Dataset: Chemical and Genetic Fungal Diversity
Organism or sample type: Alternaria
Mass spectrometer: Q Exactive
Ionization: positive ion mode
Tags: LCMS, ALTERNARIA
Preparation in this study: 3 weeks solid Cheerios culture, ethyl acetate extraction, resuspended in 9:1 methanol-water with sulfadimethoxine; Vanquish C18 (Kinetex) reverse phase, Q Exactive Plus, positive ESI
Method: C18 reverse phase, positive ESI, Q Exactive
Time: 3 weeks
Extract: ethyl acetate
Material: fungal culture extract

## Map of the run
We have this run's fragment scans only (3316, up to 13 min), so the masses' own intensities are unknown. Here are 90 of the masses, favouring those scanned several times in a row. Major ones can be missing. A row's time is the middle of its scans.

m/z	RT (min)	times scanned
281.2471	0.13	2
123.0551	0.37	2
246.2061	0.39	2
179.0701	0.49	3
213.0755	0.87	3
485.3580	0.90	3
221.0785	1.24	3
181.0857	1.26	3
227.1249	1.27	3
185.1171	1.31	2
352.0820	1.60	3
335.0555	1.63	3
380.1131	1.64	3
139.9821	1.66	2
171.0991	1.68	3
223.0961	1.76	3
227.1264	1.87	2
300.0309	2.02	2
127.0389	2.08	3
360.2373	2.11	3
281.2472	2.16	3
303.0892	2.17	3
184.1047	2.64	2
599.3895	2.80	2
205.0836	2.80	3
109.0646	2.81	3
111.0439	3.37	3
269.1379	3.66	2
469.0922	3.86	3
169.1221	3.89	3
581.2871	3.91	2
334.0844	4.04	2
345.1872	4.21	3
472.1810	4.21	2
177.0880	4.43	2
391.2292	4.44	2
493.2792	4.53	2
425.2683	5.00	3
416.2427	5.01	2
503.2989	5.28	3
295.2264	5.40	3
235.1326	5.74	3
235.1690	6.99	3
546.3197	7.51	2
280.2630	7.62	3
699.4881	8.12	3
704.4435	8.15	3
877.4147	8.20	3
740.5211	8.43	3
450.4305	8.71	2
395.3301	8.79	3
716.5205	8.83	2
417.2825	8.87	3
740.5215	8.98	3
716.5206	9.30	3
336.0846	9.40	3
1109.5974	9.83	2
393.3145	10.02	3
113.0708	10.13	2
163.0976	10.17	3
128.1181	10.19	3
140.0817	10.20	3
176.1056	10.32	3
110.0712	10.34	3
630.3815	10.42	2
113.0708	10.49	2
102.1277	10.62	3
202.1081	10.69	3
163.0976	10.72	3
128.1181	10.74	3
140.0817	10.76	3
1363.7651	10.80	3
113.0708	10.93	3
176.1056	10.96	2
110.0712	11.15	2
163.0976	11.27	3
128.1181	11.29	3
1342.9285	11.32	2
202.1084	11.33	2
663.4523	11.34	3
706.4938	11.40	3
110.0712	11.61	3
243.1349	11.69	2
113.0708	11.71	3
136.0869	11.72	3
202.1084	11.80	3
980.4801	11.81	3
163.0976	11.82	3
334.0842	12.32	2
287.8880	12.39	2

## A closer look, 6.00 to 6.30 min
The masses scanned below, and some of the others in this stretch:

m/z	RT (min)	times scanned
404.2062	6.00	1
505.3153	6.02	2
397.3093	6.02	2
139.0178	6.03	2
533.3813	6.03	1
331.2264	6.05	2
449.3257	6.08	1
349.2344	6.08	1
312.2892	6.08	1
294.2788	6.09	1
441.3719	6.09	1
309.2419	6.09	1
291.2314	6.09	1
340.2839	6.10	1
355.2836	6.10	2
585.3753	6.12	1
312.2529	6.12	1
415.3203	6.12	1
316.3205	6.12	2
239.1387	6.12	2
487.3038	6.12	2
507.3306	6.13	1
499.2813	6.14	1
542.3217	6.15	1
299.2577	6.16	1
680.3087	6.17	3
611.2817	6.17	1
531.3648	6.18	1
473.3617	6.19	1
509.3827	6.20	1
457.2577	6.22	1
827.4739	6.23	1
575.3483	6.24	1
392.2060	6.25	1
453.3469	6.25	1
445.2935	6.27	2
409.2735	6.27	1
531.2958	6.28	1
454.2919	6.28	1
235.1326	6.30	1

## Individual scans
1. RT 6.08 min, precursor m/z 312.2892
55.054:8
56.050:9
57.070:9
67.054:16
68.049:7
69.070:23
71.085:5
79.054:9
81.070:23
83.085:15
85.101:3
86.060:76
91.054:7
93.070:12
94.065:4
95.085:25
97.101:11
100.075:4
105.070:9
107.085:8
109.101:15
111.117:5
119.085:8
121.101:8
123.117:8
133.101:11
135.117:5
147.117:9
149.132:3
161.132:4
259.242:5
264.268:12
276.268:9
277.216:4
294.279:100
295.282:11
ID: Tentatively the lipid SPB 19:2;O2 (C19H37NO2, [M+H]+).
Annotated peaks: 294.279 C19H36NO+ (H2O lost); 276.268 C19H34N+ (2 H2O lost); 264.268 C18H34N+ (CH4O2 lost); 259.242 C19H31+ (2 H2O + NH3 lost); 147.117 C11H15+; 135.117 C10H15+; 133.101 C10H13+; 123.117 C9H15+; 121.101 C9H13+; 119.085 C9H11+; 111.117 C8H15+; 109.101 C8H13+; 107.085 C8H11+; 105.070 C8H9+; 97.101 C7H13+; 95.085 C7H11+; 93.070 C7H9+; 91.054 C7H7+; 86.060 C4H8NO+; 83.085 C6H11+; 81.070 C6H9+; 79.054 C6H7+; 71.085 C5H11+; 69.070 C5H9+; 68.049 C4H6N+; 67.054 C5H7+; 57.070 C4H9+; 56.050 C3H6N+; 55.054 C4H7+

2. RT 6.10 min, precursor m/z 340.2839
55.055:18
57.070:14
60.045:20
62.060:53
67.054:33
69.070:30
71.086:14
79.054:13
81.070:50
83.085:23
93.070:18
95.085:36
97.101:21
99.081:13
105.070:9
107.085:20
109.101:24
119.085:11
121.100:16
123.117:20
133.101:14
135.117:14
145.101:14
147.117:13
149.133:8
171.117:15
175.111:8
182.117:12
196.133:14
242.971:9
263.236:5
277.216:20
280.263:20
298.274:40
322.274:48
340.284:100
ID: Tentatively the lipid NAE 18:2;O (C20H37NO3, [M+H]+).
Annotated peaks: 340.284 C20H38NO3+ precursor; 322.274 C20H36NO2+ (H2O lost); 298.274 C18H36NO2+ (C2H2O lost); 280.263 C18H34NO+ (C2H4O2 lost); 277.216 C18H29O2+; 263.236 C18H31O+ (C2H7NO2 lost); 196.133 C11H18NO2+; 182.117 C10H16NO2+; 175.111 C12H15O+; 171.117 C13H15+; 149.133 C11H17+; 147.117 C11H15+; 145.101 C11H13+; 135.117 C10H15+; 133.101 C10H13+; 123.117 C9H15+; 121.100 C9H13+; 119.085 C9H11+; 109.101 C8H13+; 107.085 C8H11+; 105.070 C8H9+; 99.081 C6H11O+; 97.101 C7H13+; 95.085 C7H11+; 93.070 C7H9+; 83.085 C6H11+; 81.070 C6H9+; 79.054 C6H7+; 71.086 C5H11+; 69.070 C5H9+; 67.054 C5H7+; 62.060 C2H8NO+; 60.045 C2H6NO+; 57.070 C4H9+; 55.055 C4H7+

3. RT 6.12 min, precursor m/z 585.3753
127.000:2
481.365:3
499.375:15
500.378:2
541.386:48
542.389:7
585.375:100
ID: C33H54NaO7+; most likely C33H54O7 as [M+Na]+. No structure assigned.
Annotated peaks: 585.375 C33H54NaO7+ precursor; 541.386 C32H54NaO5+ (CO2 lost); 499.375 C30H52NaO4+ (C3H2O3 lost); 481.365 C30H50NaO3+; 127.000 C3H4NaO4+

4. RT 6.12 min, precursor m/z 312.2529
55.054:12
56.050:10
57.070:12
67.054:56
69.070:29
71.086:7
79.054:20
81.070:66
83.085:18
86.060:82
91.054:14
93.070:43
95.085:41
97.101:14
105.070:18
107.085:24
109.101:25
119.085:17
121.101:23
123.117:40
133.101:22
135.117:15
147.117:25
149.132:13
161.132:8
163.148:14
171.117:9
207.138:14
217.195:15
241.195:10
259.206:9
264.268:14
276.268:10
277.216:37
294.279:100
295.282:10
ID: Composition C18H34NO3+; not identified further.
Annotated peaks: 277.216 C18H29O2+ (H2O + NH3 lost); 259.206 C18H27O+ (2 H2O + NH3 lost); 241.195 C18H25+; 217.195 C16H25+; 171.117 C13H15+; 163.148 C12H19+; 161.132 C12H17+; 149.132 C11H17+; 147.117 C11H15+; 135.117 C10H15+; 133.101 C10H13+; 123.117 C9H15+; 121.101 C9H13+; 119.085 C9H11+; 109.101 C8H13+; 107.085 C8H11+; 105.070 C8H9+; 97.101 C7H13+; 95.085 C7H11+; 93.070 C7H9+; 91.054 C7H7+; 83.085 C6H11+; 81.070 C6H9+; 79.054 C6H7+; 71.086 C5H11+; 69.070 C5H9+; 67.054 C5H7+; 57.070 C4H9+; 55.054 C4H7+

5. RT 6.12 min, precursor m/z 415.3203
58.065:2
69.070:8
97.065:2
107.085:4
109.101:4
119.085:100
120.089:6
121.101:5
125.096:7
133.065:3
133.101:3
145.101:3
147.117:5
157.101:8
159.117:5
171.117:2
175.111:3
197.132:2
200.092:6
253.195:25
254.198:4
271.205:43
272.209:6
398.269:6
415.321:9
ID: [M+H]+ of C27H42O3; probably diosgenin, CC1CCC2(OC1)OC1CC3C4CC=C5CC(O)CCC5(C)C4CCC3(C)C1C2C or a near isomer.
Annotated peaks: 415.321 C27H43O3+ precursor; 271.205 C19H27O+; 253.195 C19H25+; 159.117 C12H15+; 157.101 C12H13+; 147.117 C11H15+; 125.096 C8H13O+; 121.101 C9H13+; 119.085 C9H11+; 109.101 C8H13+; 69.070 C5H9+
Candidates for C27H42O3 [M+H]+, with the chance of each: diosgenin, CC1CCC2(OC1)OC1CC3C4CC=C5CC(O)CCC5(C)C4CCC3(C)C1C2C, p=22%; CC1CCC2(OC1)OC1CC3C4CC(O)C5CC=CCC5(C)C4CCC3(C)C1C2C, p=7%; Pseudodiosgenin, CC1=C(CCC(C)CO)OC2CC3C4CC=C5CC(O)CCC5(C)C4CCC3(C)C12, p=4%; something else, p=67%

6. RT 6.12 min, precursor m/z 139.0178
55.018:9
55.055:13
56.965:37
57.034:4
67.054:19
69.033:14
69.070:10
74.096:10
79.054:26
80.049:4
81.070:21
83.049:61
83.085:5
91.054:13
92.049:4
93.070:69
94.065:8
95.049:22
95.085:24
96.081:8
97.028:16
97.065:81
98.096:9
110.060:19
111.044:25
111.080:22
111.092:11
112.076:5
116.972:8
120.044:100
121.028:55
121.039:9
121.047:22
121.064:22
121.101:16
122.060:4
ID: Probably not a sample metabolite as such: calcium adduct ion, CaC4H7N2O+. This scan alone may not settle the call.

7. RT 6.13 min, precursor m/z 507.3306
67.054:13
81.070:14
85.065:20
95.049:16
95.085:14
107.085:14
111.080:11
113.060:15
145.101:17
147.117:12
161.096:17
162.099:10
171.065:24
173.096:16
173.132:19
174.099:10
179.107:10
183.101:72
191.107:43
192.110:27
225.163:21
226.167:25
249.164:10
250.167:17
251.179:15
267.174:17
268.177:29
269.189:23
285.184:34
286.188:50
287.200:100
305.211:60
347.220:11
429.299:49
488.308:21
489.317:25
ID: C29H47O7+; most likely C29H46O7 as [M+H]+. No structure assigned.
Annotated peaks: 429.299 C27H41O4+ (C2H6O3 lost); 347.220 C21H31O4+; 305.211 C19H29O3+; 287.200 C19H27O2+; 285.184 C19H25O2+; 269.189 C19H25O+; 267.174 C19H23O+; 251.179 C19H23+; 249.164 C19H21+; 225.163 C17H21+; 191.107 C12H15O2+; 183.101 C10H15O3+; 179.107 C11H15O2+; 173.132 C13H17+; 173.096 C12H13O+; 171.065 C8H11O4+; 161.096 C11H13O+; 147.117 C11H15+; 145.101 C11H13+; 113.060 C6H9O2+; 111.080 C7H11O+; 107.085 C8H11+; 95.085 C7H11+; 95.049 C6H7O+; 85.065 C5H9O+; 81.070 C6H9+; 67.054 C5H7+

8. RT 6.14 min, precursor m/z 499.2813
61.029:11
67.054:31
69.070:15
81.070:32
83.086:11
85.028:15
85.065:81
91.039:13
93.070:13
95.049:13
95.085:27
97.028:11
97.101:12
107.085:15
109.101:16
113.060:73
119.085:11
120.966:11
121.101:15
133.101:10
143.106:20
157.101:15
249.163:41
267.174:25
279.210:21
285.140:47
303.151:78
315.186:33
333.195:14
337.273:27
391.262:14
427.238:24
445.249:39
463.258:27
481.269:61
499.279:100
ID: Neutral losses: 3 H2O to 445.249. Fragments with one fitting formula: 157.101 C12H13+, 143.106 C8H15O2+, 133.101 C10H13+, 121.101 C9H13+, 119.085 C9H11+, 113.060 C6H9O2+, 109.101 C8H13+, 107.085 C8H11+, 97.101 C7H13+, 97.028 C5H5O2+, 95.085 C7H11+, 95.049 C6H7O+, 93.070 C7H9+, 91.039 C3H7O3+, 85.065 C5H9O+, 85.028 C4H5O2+, 83.086 C6H11+, 81.070 C6H9+, 69.070 C5H9+, 67.054 C5H7+, 61.029 C2H5O2+.

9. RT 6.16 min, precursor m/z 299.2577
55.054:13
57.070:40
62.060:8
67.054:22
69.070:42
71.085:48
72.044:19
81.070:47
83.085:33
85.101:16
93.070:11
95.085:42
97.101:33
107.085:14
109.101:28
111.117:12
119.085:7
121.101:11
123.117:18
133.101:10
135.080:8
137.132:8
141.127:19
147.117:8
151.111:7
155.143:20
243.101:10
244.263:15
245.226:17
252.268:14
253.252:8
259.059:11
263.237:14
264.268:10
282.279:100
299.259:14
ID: C18H35O3+; most likely C18H34O3 as [M+H]+. No structure assigned.
Annotated peaks: 299.259 C18H35O3+ precursor; 263.237 C18H31O+ (2 H2O lost); 253.252 C17H33O+ (CH2O2 lost); 245.226 C18H29+ (3 H2O lost); 155.143 C10H19O+; 151.111 C10H15O+; 147.117 C11H15+; 141.127 C9H17O+; 137.132 C10H17+; 135.080 C9H11O+; 133.101 C10H13+; 123.117 C9H15+; 121.101 C9H13+; 119.085 C9H11+; 111.117 C8H15+; 109.101 C8H13+; 107.085 C8H11+; 97.101 C7H13+; 95.085 C7H11+; 93.070 C7H9+; 85.101 C6H13+; 83.085 C6H11+; 81.070 C6H9+; 71.085 C5H11+; 69.070 C5H9+; 67.054 C5H7+; 57.070 C4H9+; 55.054 C4H7+
Candidates for C18H34O3 [M+H]+, with the chance of each: FA 18:1+1O, CCCCCCCCC1OC1CCCCCCCC(=O)O, p=8%; something else, p=92%

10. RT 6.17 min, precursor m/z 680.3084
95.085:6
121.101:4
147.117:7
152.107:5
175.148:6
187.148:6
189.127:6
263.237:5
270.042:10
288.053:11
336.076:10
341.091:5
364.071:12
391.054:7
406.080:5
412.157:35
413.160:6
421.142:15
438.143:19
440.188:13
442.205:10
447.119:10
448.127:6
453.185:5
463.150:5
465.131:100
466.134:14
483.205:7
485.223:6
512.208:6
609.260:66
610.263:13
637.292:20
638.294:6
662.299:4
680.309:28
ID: Fragments with one fitting formula: 147.117 C11H15+, 95.085 C7H11+.

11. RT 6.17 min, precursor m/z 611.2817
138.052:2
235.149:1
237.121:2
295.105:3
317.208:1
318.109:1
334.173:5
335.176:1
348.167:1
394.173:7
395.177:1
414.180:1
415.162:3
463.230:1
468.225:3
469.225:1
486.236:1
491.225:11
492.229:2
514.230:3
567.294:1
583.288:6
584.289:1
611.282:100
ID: Tentative composition C33H40N4NaO6+.
Annotated peaks: 611.282 C33H40N4NaO6+ precursor; 583.288 C32H40N4NaO5+ (CO lost); 567.294 C32H40N4NaO4+ (CO2 lost); 514.230 C28H33N3NaO5+ (C5H7NO lost); 491.225 C25H32N4NaO5+; 486.236 C27H33N3NaO4+; 468.225 C27H31N3NaO3+; 463.230 C24H32N4NaO4+; 414.180 C25H24N3O3+; 394.173 C20H25N3NaO4+; 348.167 C19H23N3NaO2+; 334.173 C15H25N3NaO4+; 317.208 C18H30NaO3+; 295.105 C15H16N2NaO3+; 237.121 C10H18N2NaO3+; 138.052 C5H9NNaO2+
Candidates for C33H40N4O6 [M+Na]+, with the chance of each: CC(C)C1NC(=O)C2CCCN2C(=O)C(Cc2ccccc2)NC(=O)C(Cc2ccccc2)OC(=O)C2CCCN2C1=O (in silico), p=13%; something else, p=87%

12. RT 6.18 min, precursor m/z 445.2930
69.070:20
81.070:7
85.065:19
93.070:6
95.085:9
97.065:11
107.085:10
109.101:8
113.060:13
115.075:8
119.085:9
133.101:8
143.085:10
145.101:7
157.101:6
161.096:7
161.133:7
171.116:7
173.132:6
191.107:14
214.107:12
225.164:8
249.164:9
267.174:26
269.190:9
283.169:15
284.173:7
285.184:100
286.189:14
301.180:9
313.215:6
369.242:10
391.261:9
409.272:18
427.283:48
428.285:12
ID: C27H41O5+; most likely C27H40O5 as [M+H]+. No structure assigned. Likely class: Steroids and steroid derivatives.
Annotated peaks: 427.283 C27H39O4+ (H2O lost); 369.242 C24H33O3+ (C3H8O2 lost); 313.215 C21H29O2+; 301.180 C19H25O3+; 285.184 C19H25O2+; 283.169 C19H23O2+; 269.190 C19H25O+; 267.174 C19H23O+; 225.164 C17H21+; 191.107 C12H15O2+; 173.132 C13H17+; 171.116 C13H15+; 161.133 C12H17+; 161.096 C11H13O+; 157.101 C12H13+; 145.101 C11H13+; 143.085 C11H11+; 133.101 C10H13+; 119.085 C9H11+; 115.075 C6H11O2+; 113.060 C6H9O2+; 109.101 C8H13+; 107.085 C8H11+; 97.065 C6H9O+; 95.085 C7H11+; 93.070 C7H9+; 85.065 C5H9O+; 81.070 C6H9+; 69.070 C5H9+

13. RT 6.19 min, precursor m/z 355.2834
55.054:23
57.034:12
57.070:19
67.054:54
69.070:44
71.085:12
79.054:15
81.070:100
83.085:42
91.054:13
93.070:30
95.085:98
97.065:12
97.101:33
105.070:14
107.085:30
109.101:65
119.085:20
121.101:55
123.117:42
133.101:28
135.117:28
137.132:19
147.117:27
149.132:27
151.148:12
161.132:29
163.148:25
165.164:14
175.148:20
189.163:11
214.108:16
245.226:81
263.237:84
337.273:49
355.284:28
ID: C21H39O4+; most likely C21H38O4 as [M+H]+. No structure assigned.
Annotated peaks: 355.284 C21H39O4+ precursor; 337.273 C21H37O3+ (H2O lost); 263.237 C18H31O+ (C3H8O3 lost); 245.226 C18H29+; 189.163 C14H21+; 175.148 C13H19+; 165.164 C12H21+; 163.148 C12H19+; 161.132 C12H17+; 151.148 C11H19+; 149.132 C11H17+; 147.117 C11H15+; 137.132 C10H17+; 135.117 C10H15+; 133.101 C10H13+; 123.117 C9H15+; 121.101 C9H13+; 119.085 C9H11+; 109.101 C8H13+; 107.085 C8H11+; 105.070 C8H9+; 97.101 C7H13+; 97.065 C6H9O+; 95.085 C7H11+; 93.070 C7H9+; 91.054 C7H7+; 83.085 C6H11+; 81.070 C6H9+; 79.054 C6H7+; 71.085 C5H11+; 69.070 C5H9+; 67.054 C5H7+; 57.070 C4H9+; 57.034 C3H5O+; 55.054 C4H7+

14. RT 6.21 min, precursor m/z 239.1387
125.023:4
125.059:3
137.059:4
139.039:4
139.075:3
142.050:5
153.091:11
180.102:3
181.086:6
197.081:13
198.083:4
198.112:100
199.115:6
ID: Tentative composition C12H19N2O3+.
Annotated peaks: 198.112 C10H16NO3+ (C2H3N lost); 181.086 C10H13O3+ (C2H6N2 lost); 153.091 C9H13O2+ (C3H6N2O lost); 142.050 C6H8NO3+ (C6H11N lost); 137.059 C8H9O2+; 125.023 C6H5O3+

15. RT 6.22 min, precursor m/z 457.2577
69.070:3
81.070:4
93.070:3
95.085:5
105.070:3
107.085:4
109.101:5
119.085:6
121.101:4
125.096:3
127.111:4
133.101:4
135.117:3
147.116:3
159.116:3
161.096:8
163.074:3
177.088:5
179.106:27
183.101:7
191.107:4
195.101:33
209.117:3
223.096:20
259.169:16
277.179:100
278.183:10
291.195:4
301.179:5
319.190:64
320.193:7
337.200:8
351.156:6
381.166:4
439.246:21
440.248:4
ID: Composition C27H37O6+; not identified further.
Annotated peaks: 337.200 C19H29O5+; 319.190 C19H27O4+; 301.179 C19H25O3+; 277.179 C17H25O3+; 259.169 C17H23O2+; 223.096 C12H15O4+; 195.101 C11H15O3+; 191.107 C12H15O2+; 183.101 C10H15O3+; 179.106 C11H15O2+; 161.096 C11H13O+; 119.085 C9H11+; 109.101 C8H13+; 107.085 C8H11+; 95.085 C7H11+; 81.070 C6H9+

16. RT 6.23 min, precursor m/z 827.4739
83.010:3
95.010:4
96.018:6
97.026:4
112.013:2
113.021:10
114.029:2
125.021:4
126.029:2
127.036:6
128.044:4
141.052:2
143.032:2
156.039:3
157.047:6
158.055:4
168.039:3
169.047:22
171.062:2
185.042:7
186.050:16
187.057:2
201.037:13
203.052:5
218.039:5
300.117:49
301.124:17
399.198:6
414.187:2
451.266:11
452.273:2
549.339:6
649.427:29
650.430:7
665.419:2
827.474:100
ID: C41H72NaO15+; most likely C41H72O15 as [M+Na]+. No structure assigned. Likely class: Prenol lipids.
Annotated peaks: 827.474 C41H72NaO15+ precursor; 649.427 C35H62NaO9+; 549.339 C29H50NaO8+; 451.266 C23H40NaO7+; 399.198 C18H32NaO8+; 301.124 C12H22NaO7+; 203.052 C6H12NaO6+; 201.037 C6H10NaO6+; 185.042 C6H10NaO5+; 171.062 C6H12NaO4+; 169.047 C6H10NaO4+; 157.047 C5H10NaO4+; 141.052 C5H10NaO3+; 127.036 C4H8NaO3+; 125.021 C4H6NaO3+; 113.021 C3H6NaO3+; 97.026 C3H6NaO2+; 95.010 C3H4NaO2+; 83.010 C2H4NaO2+
Candidates for C41H72O15 [M+Na]+, with the chance of each: CCC(C)CC(C)C=C(C)C(OC1OC(CO)C(O)C(O)C1O)C(C)C=C(C)C(O)C(C)C=C(C)C(O)C(C)C=C(C)C(=O)OC(C(O)CO)C(O)C(O)CO, p=4%; CCC(C)CC(C)C=C(C)C(OC1OC(CO)C(O)C(O)C1O)C(C)C=C(C)C(O)C(C)C=C(C)C(O)C(C)C=C(C)C(=O)OC(CO)C(O)C(O)C(O)CO, p=4%; CCC(C)CC(C)C=C(C)C(OC1OC(CO)C(O)C(O)C1O)C(C)C=C(C)C(O)C(C)C=C(C)C(O)C(C)C=C(C)C(=O)OCC(O)C(O)C(O)C(O)CO, p=4%; something else, p=88%

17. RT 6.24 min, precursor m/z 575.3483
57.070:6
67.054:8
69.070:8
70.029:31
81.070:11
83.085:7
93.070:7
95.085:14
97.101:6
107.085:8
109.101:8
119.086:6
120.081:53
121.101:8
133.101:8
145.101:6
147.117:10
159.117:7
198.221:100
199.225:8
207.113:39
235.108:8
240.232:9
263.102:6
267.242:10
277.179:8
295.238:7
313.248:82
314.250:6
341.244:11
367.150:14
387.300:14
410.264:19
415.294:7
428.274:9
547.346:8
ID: Fragments with one fitting formula: 159.117 C12H15+, 147.117 C11H15+, 145.101 C11H13+, 133.101 C10H13+, 121.101 C9H13+, 120.081 C8H10N+, 119.086 C9H11+, 109.101 C8H13+, 107.085 C8H11+, 97.101 C7H13+, 95.085 C7H11+, 93.070 C7H9+, 83.085 C6H11+, 81.070 C6H9+, 70.029 C3H4NO+, 69.070 C5H9+, 67.054 C5H7+, 57.070 C4H9+. Commonly read as 120.081 (phenylalanine immonium), though other structures fit.

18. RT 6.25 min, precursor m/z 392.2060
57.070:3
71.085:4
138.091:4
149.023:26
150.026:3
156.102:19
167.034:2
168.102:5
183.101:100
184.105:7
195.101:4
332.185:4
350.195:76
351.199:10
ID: C21H30NO6+; most likely C21H29NO6 as [M+H]+. No structure assigned.
Annotated peaks: 350.195 C19H28NO5+ (C2H2O lost); 332.185 C19H26NO4+ (C2H4O2 lost); 183.101 C10H15O3+; 168.102 C9H14NO2+; 156.102 C8H14NO2+; 149.023 C8H5O3+; 138.091 C8H12NO+; 71.085 C5H11+

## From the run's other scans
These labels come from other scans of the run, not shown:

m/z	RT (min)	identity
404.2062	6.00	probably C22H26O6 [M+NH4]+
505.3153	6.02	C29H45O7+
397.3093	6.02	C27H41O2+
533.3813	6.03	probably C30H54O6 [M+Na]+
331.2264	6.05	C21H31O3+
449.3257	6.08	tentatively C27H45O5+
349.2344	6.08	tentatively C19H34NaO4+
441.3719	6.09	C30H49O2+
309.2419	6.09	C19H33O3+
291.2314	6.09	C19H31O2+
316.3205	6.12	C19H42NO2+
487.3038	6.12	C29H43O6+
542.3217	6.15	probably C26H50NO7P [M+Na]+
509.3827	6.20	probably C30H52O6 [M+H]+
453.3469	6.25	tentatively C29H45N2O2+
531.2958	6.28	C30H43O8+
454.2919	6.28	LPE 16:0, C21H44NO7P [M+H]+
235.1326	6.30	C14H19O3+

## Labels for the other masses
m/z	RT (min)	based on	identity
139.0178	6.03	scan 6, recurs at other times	probably a calcium adduct ion (perhaps background, or a peak's tail)
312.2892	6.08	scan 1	tentatively SPB 19:2;O2, C19H37NO2 [M+H]+
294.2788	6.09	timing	probably [M+H-H2O]+ of the molecule that gives 312.2892 (tentatively SPB 19:2;O2)
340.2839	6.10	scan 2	tentatively NAE 18:2;O, C20H37NO3 [M+H]+
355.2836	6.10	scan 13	probably C21H38O4 [M+H]+
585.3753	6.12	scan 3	probably C33H54O7 [M+Na]+
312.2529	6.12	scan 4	C18H34NO3+
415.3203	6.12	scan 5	likely diosgenin or an isomer, C27H42O3 [M+H]+
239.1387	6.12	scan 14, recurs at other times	tentatively C12H19N2O3+ (perhaps background, or a peak's tail)
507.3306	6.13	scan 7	probably C29H46O7 [M+H]+
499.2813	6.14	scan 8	no label
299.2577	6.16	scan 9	probably C18H34O3 [M+H]+
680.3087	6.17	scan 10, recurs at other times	no label (perhaps background, or a peak's tail)
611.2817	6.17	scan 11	tentatively C33H40N4NaO6+
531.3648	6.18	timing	probably [M+Na]+ of the molecule that gives 509.3827 (C30H52O6)
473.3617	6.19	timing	probably [M+H-2H2O]+ of the molecule that gives 509.3827 (C30H52O6)
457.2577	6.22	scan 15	C27H37O6+
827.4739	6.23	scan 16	probably C41H72O15 [M+Na]+
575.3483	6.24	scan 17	no label
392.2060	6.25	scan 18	probably C21H29NO6 [M+H]+
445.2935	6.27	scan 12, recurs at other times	probably C27H40O5 [M+H]+ (perhaps background, or a peak's tail)
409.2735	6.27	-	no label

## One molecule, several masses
- At 6.08 min, 2 masses probably come from one molecule, tentatively SPB 19:2;O2 (C19H37NO2): 312.2892 [M+H]+ and 294.2788 [M+H-H2O]+.
- At 6.20 min, 3 masses probably come from one molecule, C30H52O6: 509.3827 [M+H]+, 531.3648 [M+Na]+ and 473.3617 [M+H-2H2O]+.